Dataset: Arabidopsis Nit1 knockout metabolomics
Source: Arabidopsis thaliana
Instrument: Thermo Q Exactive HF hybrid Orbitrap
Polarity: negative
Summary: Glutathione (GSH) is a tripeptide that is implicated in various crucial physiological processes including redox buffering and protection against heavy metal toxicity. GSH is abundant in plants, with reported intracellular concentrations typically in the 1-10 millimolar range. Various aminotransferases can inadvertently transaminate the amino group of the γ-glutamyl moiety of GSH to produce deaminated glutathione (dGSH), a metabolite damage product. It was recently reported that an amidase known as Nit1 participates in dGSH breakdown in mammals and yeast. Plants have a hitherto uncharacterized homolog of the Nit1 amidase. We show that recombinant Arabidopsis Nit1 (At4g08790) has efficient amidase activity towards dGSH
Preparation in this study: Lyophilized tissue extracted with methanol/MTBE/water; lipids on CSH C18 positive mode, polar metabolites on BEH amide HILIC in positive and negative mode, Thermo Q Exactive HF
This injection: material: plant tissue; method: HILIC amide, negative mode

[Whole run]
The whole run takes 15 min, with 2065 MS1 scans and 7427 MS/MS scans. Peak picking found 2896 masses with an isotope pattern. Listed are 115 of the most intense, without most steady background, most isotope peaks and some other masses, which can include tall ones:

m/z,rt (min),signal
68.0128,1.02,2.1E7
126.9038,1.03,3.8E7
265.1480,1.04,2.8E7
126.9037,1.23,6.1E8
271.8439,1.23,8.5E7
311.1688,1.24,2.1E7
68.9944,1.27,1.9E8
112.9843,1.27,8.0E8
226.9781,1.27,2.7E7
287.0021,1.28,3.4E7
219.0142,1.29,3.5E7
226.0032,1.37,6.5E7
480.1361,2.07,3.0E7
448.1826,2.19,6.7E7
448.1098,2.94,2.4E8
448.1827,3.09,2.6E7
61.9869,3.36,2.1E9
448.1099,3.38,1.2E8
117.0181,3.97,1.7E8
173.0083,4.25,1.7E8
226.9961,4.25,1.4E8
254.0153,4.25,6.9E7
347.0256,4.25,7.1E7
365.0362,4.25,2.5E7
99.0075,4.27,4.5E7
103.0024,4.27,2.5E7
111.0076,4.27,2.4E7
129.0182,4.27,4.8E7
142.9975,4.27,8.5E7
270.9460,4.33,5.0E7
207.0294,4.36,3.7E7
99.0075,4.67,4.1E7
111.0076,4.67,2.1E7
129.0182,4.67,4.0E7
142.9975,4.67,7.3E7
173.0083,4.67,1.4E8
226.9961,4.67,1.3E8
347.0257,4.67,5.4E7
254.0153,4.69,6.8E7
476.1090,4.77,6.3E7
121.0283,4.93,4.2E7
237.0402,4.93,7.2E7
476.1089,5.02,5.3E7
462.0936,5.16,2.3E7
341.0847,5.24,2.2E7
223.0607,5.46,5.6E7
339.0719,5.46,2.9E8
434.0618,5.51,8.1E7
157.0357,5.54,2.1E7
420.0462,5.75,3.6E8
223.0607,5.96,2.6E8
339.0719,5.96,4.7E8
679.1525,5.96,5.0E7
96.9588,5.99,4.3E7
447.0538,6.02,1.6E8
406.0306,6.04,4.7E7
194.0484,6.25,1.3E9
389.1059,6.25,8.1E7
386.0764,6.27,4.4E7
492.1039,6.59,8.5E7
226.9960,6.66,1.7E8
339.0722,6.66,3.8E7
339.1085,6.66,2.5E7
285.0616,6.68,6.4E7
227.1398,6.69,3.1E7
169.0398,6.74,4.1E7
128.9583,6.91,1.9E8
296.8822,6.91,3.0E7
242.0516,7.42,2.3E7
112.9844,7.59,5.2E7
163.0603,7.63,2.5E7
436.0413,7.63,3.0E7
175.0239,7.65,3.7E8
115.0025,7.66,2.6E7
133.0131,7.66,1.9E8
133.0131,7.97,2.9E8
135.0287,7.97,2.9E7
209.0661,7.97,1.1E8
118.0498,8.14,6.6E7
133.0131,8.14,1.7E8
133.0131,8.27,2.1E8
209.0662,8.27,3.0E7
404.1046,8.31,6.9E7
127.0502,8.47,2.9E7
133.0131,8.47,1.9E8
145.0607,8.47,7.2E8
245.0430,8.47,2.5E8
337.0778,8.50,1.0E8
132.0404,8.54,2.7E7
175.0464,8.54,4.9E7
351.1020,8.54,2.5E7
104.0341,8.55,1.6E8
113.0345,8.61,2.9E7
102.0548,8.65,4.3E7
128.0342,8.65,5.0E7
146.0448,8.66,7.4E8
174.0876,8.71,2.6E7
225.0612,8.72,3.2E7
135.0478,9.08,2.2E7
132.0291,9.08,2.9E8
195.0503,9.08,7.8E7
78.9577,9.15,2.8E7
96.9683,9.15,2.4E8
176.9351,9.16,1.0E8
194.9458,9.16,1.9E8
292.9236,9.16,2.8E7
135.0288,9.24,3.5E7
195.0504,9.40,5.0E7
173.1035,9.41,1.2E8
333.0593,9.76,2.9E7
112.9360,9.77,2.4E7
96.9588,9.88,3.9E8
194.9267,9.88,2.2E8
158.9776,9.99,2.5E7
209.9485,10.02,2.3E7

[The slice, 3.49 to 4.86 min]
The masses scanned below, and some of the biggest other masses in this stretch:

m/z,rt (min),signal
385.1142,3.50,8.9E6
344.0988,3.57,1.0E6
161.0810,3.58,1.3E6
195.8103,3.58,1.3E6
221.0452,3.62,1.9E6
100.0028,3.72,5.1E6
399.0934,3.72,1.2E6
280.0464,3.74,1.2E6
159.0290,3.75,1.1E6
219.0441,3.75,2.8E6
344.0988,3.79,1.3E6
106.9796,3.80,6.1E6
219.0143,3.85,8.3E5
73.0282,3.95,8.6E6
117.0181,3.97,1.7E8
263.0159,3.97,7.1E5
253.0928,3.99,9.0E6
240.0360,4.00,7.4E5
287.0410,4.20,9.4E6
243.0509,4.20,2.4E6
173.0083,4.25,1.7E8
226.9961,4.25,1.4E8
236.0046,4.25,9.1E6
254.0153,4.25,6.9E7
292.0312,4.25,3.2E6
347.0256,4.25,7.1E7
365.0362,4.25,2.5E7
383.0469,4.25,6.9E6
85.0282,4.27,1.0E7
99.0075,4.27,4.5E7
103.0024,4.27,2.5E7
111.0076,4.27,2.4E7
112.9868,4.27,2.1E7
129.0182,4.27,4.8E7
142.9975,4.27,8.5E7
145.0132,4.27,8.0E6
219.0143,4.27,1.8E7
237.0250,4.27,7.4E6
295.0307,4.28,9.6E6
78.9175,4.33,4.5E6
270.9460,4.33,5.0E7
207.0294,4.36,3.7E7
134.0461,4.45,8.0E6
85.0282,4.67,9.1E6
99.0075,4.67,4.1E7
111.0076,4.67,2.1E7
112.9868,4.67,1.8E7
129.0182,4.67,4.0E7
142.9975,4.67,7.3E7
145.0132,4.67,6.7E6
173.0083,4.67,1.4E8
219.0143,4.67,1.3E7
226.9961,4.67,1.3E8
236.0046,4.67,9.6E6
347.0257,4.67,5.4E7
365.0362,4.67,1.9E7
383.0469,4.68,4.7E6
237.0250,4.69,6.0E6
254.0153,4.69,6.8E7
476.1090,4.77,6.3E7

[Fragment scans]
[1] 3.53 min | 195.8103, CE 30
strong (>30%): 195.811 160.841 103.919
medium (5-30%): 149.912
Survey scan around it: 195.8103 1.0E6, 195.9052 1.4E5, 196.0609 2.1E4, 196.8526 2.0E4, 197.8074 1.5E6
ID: Likely inorganic or metal-containing ion. A better scan would help confirm this.

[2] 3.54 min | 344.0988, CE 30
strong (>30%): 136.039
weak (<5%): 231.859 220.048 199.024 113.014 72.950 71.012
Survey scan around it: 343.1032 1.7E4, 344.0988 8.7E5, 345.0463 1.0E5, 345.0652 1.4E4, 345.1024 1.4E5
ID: Tentative composition C14H18NO9-.
Chance of each structure for C13H17NO7 [M+HCOO]-: anthraniloyl-O-glucose, Nc1ccccc1C(=O)OC1OC(CO)C(O)C(O)C1O: 0.17; NC(=O)c1ccc(OC2OC(CO)C(O)C(O)C2O)cc1: 0.11; NC(=O)c1cccc(OC2OC(CO)C(O)C(O)C2O)c1: 0.07; not listed: 0.65
Assigned peaks: 71.012 = C3H3O2-; 136.039 = C7H6NO2-; 199.024 = C8H7O6-

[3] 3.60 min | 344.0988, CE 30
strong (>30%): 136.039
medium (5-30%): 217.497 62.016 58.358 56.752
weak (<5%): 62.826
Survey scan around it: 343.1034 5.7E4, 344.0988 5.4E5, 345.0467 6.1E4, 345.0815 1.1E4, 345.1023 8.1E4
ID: Tentative composition C14H18NO9-. A better scan would help confirm this.
Chance of each structure for C13H17NO7 [M+HCOO]-: NC(=O)c1ccc(OC2OC(CO)C(O)C(O)C2O)cc1: 0.14; anthraniloyl-O-glucose, Nc1ccccc1C(=O)OC1OC(CO)C(O)C(O)C1O: 0.06; NC(=O)c1cccc(OC2OC(CO)C(O)C(O)C2O)c1: 0.05; not listed: 0.75
Assigned peaks: 136.039 = C7H6NO2-

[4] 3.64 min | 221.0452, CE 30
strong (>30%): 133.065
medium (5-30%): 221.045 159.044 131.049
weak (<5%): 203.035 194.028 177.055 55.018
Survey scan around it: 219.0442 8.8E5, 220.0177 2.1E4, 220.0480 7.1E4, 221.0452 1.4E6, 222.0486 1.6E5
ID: [M-H]- of C11H10O5, probably 2-Succinylbenzoate, O=C(O)CCC(=O)c1ccccc1C(=O)O. Class: Organooxygen compounds.
Chance of each structure for C11H10O5 [M-H]-: 2-Succinylbenzoate, O=C(O)CCC(=O)c1ccccc1C(=O)O: 0.74; not listed: 0.26
Assigned peaks: 131.049 = C9H7O-; 133.065 = C9H9O-; 159.044 = C10H7O2-; 177.055 = C10H9O3-; 221.045 = C11H9O5- precursor

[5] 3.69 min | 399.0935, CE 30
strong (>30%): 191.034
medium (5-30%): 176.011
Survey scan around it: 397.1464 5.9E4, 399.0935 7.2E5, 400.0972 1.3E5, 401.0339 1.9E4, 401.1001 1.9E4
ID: [M+HCOO]- of C16H18O9; a weak lead is Scopolin, COc1cc2ccc(=O)oc2cc1OC1OC(CO)C(O)C(O)C1O or something close to it.
Assigned peaks: 191.034 = C10H7O4-

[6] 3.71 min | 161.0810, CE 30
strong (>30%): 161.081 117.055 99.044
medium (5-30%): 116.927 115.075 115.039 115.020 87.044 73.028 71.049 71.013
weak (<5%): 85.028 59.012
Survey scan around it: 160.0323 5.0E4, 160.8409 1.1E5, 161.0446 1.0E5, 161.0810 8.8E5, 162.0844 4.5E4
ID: Composition C7H13O4-; not identified further.
Assigned peaks: 59.012 = C2H3O2-; 71.013 = C3H3O2-; 71.049 = C4H7O-; 73.028 = C3H5O2-; 85.028 = C4H5O2-; 87.044 = C4H7O2-; 99.044 = C5H7O2-; 115.039 = C5H7O3-; 115.075 = C6H11O2-; 117.055 = C5H9O3-; 161.081 = C7H13O4- precursor

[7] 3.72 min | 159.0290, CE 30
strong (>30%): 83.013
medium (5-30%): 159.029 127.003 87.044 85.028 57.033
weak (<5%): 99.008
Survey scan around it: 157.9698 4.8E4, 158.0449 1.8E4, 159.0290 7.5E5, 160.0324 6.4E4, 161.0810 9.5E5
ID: Composition C6H7O5-; not identified further.
Assigned peaks: 57.033 = C3H5O-; 83.013 = C4H3O2-; 85.028 = C4H5O2-; 87.044 = C4H7O2-; 127.003 = C5H3O4-; 159.029 = C6H7O5- precursor

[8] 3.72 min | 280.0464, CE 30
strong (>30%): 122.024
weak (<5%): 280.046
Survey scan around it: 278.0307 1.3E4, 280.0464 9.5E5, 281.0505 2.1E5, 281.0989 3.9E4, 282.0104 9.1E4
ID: C12H10NO7-; most likely C12H11NO7 as [M-H]-. No structure assigned.
Chance of each structure for C12H11NO7 [M-H]-: O=C1OC(C(O)COC(=O)c2cccnc2)C(O)=C1O: 0.46; O=C1OC(C(O)CO)C(OC(=O)c2cccnc2)=C1O: 0.24; not listed: 0.30
Assigned peaks: 122.024 = C6H4NO2-; 280.046 = C12H10NO7- precursor

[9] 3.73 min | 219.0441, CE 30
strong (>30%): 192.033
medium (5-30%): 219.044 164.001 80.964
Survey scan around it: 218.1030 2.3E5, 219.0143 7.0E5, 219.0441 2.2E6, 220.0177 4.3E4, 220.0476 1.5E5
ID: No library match. Ranked ion formulas (unconfirmed): C7H11N2O4S- 0.84. If right, neutral C7H12N2O4S, [M-H]-. Assuming C7H11N2O4S-: assigned ions: 192.033 C6H10NO4S-, 164.001 C4H6NO4S-, 80.964 HO3S-.

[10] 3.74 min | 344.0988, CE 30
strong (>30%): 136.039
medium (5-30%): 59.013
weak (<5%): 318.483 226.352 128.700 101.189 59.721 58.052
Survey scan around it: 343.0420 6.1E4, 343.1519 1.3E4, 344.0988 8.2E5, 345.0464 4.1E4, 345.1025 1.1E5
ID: Tentative composition C14H18NO9-.
Assigned peaks: 59.013 = C2H3O2-; 136.039 = C7H6NO2-

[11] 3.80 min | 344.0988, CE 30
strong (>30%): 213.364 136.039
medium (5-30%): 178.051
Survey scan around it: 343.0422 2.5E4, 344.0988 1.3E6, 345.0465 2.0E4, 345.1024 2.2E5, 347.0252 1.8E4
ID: Tentative composition C14H18NO9-.
Chance of each structure for C13H17NO7 [M+HCOO]-: NC(=O)c1ccc(OC2OC(CO)C(O)C(O)C2O)cc1: 0.09; anthraniloyl-O-glucose, Nc1ccccc1C(=O)OC1OC(CO)C(O)C(O)C1O: 0.07; NC(=O)c1cccc(OC2OC(CO)C(O)C(O)C2O)c1: 0.06; not listed: 0.78
Assigned peaks: 136.039 = C7H6NO2-

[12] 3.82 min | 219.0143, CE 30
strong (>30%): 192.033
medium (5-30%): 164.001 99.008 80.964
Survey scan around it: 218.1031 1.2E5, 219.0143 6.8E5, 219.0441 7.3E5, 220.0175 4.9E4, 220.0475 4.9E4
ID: Composition C7H7O8-; not identified further. A better scan would help confirm this. Much of the strong signal is not assigned to this ion. The spectrum may be mixed.

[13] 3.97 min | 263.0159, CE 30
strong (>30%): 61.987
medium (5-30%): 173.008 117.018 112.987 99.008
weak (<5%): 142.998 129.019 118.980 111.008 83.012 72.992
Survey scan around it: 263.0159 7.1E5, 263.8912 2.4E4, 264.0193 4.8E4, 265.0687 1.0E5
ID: Tentative composition C7H7N2O9-.
Assigned peaks: 99.008 = C4H3O3-; 111.008 = C5H3O3-; 112.987 = C4HO4-; 117.018 = C4H5O4-; 173.008 = C6H5O6-

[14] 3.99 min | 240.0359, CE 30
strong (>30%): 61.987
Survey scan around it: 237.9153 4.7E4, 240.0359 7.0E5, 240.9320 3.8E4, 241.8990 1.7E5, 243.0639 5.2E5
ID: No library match. Ranked ion formulas (unconfirmed): C6H10NO9- 0.60.

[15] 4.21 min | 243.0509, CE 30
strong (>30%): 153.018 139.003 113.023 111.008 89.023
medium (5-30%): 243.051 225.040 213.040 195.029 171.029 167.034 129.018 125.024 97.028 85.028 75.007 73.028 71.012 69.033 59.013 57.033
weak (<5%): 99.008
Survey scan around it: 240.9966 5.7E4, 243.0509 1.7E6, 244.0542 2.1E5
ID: C10H11O7-; most likely C10H12O7 as [M-H]-. No structure assigned.
Assigned peaks: 57.033 = C3H5O-; 59.013 = C2H3O2-; 69.033 = C4H5O-; 71.012 = C3H3O2-; 73.028 = C3H5O2-; 75.007 = C2H3O3-; 85.028 = C4H5O2-; 89.023 = C3H5O3-; 97.028 = C5H5O2-; 111.008 = C5H3O3-; 113.023 = C5H5O3-; 125.024 = C6H5O3-; 129.018 = C5H5O4-; 153.018 = C7H5O4-; 167.034 = C8H7O4-; 171.029 = C7H7O5-; 195.029 = C9H7O5-; 213.040 = C9H9O6-; 225.040 = C10H9O6-; 243.051 = C10H11O7- precursor

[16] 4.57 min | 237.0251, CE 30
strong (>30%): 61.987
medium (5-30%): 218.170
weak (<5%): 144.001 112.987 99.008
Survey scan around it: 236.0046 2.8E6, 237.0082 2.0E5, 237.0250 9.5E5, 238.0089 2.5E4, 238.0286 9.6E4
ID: Likely inorganic or metal-containing ion.

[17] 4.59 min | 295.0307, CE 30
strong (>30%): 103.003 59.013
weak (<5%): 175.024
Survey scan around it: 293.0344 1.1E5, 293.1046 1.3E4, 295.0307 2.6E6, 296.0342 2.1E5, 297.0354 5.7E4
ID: Tentative composition C9H11O11-. A better scan would help confirm this.
Chance of each structure for C9H12O11 [M-H]-: O=COC1OC(OC(C(=O)O)C(=O)O)C(O)C(O)C1O: 0.17; O=C1OC(O)(CO)C(=O)OC(O)(CO)C(=O)OC1CO: 0.07; not listed: 0.76
Assigned peaks: 59.013 = C2H3O2-; 103.003 = C3H3O4-

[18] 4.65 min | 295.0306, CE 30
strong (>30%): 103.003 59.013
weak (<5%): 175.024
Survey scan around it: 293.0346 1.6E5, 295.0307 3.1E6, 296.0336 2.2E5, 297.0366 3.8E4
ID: Tentative composition C9H11O11-. A better scan would help confirm this.
Chance of each structure for C9H12O11 [M-H]-: O=COC1OC(OC(C(=O)O)C(=O)O)C(O)C(O)C1O: 0.17; O=C1OC(O)(CO)C(=O)OC(O)(CO)C(=O)OC1CO: 0.07; not listed: 0.76
Assigned peaks: 59.013 = C2H3O2-; 103.003 = C3H3O4-

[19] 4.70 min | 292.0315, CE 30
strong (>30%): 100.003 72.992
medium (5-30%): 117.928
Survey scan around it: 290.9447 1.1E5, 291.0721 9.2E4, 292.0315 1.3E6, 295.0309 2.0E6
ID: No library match. Ranked ion formulas (unconfirmed): C9H10NO10- 0.70; C10H14NO5S2- 0.14. If right, neutral C9H11NO10, [M-H]-. Assuming C9H10NO10-: assigned ions: 100.003 C3H2NO3-, 72.992 C2HO3-.

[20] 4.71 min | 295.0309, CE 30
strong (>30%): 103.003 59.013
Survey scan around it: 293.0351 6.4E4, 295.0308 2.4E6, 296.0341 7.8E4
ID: Tentative composition C9H11O11-. A better scan would help confirm this.
Chance of each structure for C9H12O11 [M-H]-: O=COC1OC(OC(C(=O)O)C(=O)O)C(O)C(O)C1O: 0.17; O=C1OC(O)(CO)C(=O)OC(O)(CO)C(=O)OC1CO: 0.07; not listed: 0.76
Assigned peaks: 59.013 = C2H3O2-; 103.003 = C3H3O4-

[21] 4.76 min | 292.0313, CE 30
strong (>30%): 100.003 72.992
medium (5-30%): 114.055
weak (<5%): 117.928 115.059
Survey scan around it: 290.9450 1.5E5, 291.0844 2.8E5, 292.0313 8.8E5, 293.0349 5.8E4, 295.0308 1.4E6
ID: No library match. Ranked ion formulas (unconfirmed): C9H10NO10- 0.81. If right, neutral C9H11NO10, [M-H]-. Assuming C9H10NO10-: assigned ions: 114.055 C5H8NO2-, 100.003 C3H2NO3-, 72.992 C2HO3-.

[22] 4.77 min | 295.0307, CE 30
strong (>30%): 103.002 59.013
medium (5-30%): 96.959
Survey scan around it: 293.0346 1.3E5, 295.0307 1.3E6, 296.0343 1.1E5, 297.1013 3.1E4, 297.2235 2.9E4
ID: Tentative composition C9H11O11-. A better scan would help confirm this.
Assigned peaks: 59.013 = C2H3O2-; 103.002 = C3H3O4-

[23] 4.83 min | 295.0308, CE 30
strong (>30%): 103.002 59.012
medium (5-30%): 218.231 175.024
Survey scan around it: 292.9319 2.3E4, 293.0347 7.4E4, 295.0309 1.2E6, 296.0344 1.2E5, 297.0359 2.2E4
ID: Tentative composition C9H11O11-. A better scan would help confirm this.
Chance of each structure for C9H12O11 [M-H]-: O=COC1OC(OC(C(=O)O)C(=O)O)C(O)C(O)C1O: 0.16; O=C1OC(O)(CO)C(=O)OC(O)(CO)C(=O)OC1CO: 0.07; not listed: 0.77
Assigned peaks: 59.012 = C2H3O2-; 103.002 = C3H3O4-; 175.024 = C6H7O6-

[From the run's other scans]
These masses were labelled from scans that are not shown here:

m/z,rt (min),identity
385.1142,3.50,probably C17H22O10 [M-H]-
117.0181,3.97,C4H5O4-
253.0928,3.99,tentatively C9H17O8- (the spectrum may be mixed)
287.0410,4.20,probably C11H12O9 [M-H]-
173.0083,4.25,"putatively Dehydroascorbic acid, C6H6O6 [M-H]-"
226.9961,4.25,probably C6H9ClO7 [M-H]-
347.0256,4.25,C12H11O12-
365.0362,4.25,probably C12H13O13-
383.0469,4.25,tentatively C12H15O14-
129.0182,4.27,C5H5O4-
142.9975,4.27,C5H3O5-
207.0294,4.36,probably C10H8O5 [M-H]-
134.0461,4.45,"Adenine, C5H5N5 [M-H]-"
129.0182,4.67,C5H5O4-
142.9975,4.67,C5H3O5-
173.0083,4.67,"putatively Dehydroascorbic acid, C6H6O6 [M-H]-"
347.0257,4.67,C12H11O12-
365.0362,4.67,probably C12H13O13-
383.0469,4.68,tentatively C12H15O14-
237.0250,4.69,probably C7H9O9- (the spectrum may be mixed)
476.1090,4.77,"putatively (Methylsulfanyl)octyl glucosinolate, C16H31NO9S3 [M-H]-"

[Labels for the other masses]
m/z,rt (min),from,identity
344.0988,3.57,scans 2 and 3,tentatively C14H18NO9-
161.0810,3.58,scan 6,C7H13O4-
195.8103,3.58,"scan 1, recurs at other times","probably an inorganic or metal-containing ion (perhaps background, or a peak's tail)"
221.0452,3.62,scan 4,"likely 2-Succinylbenzoate, C11H10O5 [M-H]-"
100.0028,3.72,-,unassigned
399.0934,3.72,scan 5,"tentatively Scopolin or an isomer, C16H18O9 [M+HCOO]-"
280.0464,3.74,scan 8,probably C12H11NO7 [M-H]-
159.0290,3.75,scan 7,C6H7O5-
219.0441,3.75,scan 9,unassigned
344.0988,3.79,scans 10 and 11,tentatively C14H18NO9-
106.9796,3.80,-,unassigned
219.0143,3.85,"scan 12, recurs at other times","probably C7H7O8- (the spectrum may be mixed) (perhaps background, or a peak's tail)"
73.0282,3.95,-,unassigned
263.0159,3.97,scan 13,tentatively C7H7N2O9-
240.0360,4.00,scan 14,unassigned
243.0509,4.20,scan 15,probably C10H12O7 [M-H]-
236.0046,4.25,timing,probably [M+NO3]- of the molecule that gives 173.0083 (putatively Dehydroascorbic acid)
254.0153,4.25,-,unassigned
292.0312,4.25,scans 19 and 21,unassigned
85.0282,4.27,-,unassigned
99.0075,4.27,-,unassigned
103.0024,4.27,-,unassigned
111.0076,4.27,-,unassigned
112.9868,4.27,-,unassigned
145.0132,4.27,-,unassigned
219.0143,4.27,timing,probably [M+HCOO]- of the molecule that gives 173.0083 (putatively Dehydroascorbic acid)
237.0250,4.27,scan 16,probably an inorganic or metal-containing ion
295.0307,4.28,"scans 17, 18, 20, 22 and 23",tentatively C9H11O11-
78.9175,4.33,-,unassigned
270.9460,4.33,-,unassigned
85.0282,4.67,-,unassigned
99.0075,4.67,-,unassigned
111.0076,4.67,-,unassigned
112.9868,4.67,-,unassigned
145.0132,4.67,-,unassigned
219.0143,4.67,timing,probably [M+HCOO]- of the molecule that gives 173.0083 (putatively Dehydroascorbic acid)
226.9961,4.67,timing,probably [M+Cl]- of the molecule that gives 237.0250 (C6H8O7)
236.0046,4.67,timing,probably [M+NO3]- of the molecule that gives 173.0083 (putatively Dehydroascorbic acid)
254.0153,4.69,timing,probably [M+NO3]- of the molecule that gives 237.0250 (C6H8O7)

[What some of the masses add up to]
- At 4.25 min, 3 masses probably come from one molecule, putatively Dehydroascorbic acid (C6H6O6): 173.0083 [M-H]-, 219.0143 [M+HCOO]- and 236.0046 [M+NO3]-.
- At 4.67 min, 3 masses probably come from one molecule, putatively Dehydroascorbic acid (C6H6O6): 173.0083 [M-H]-, 219.0143 [M+HCOO]- and 236.0046 [M+NO3]-.
- At 4.69 min, 3 masses probably come from one molecule, C6H8O7: 237.0250 [M+HCOO]-, 226.9961 [M+Cl]- and 254.0153 [M+NO3]-.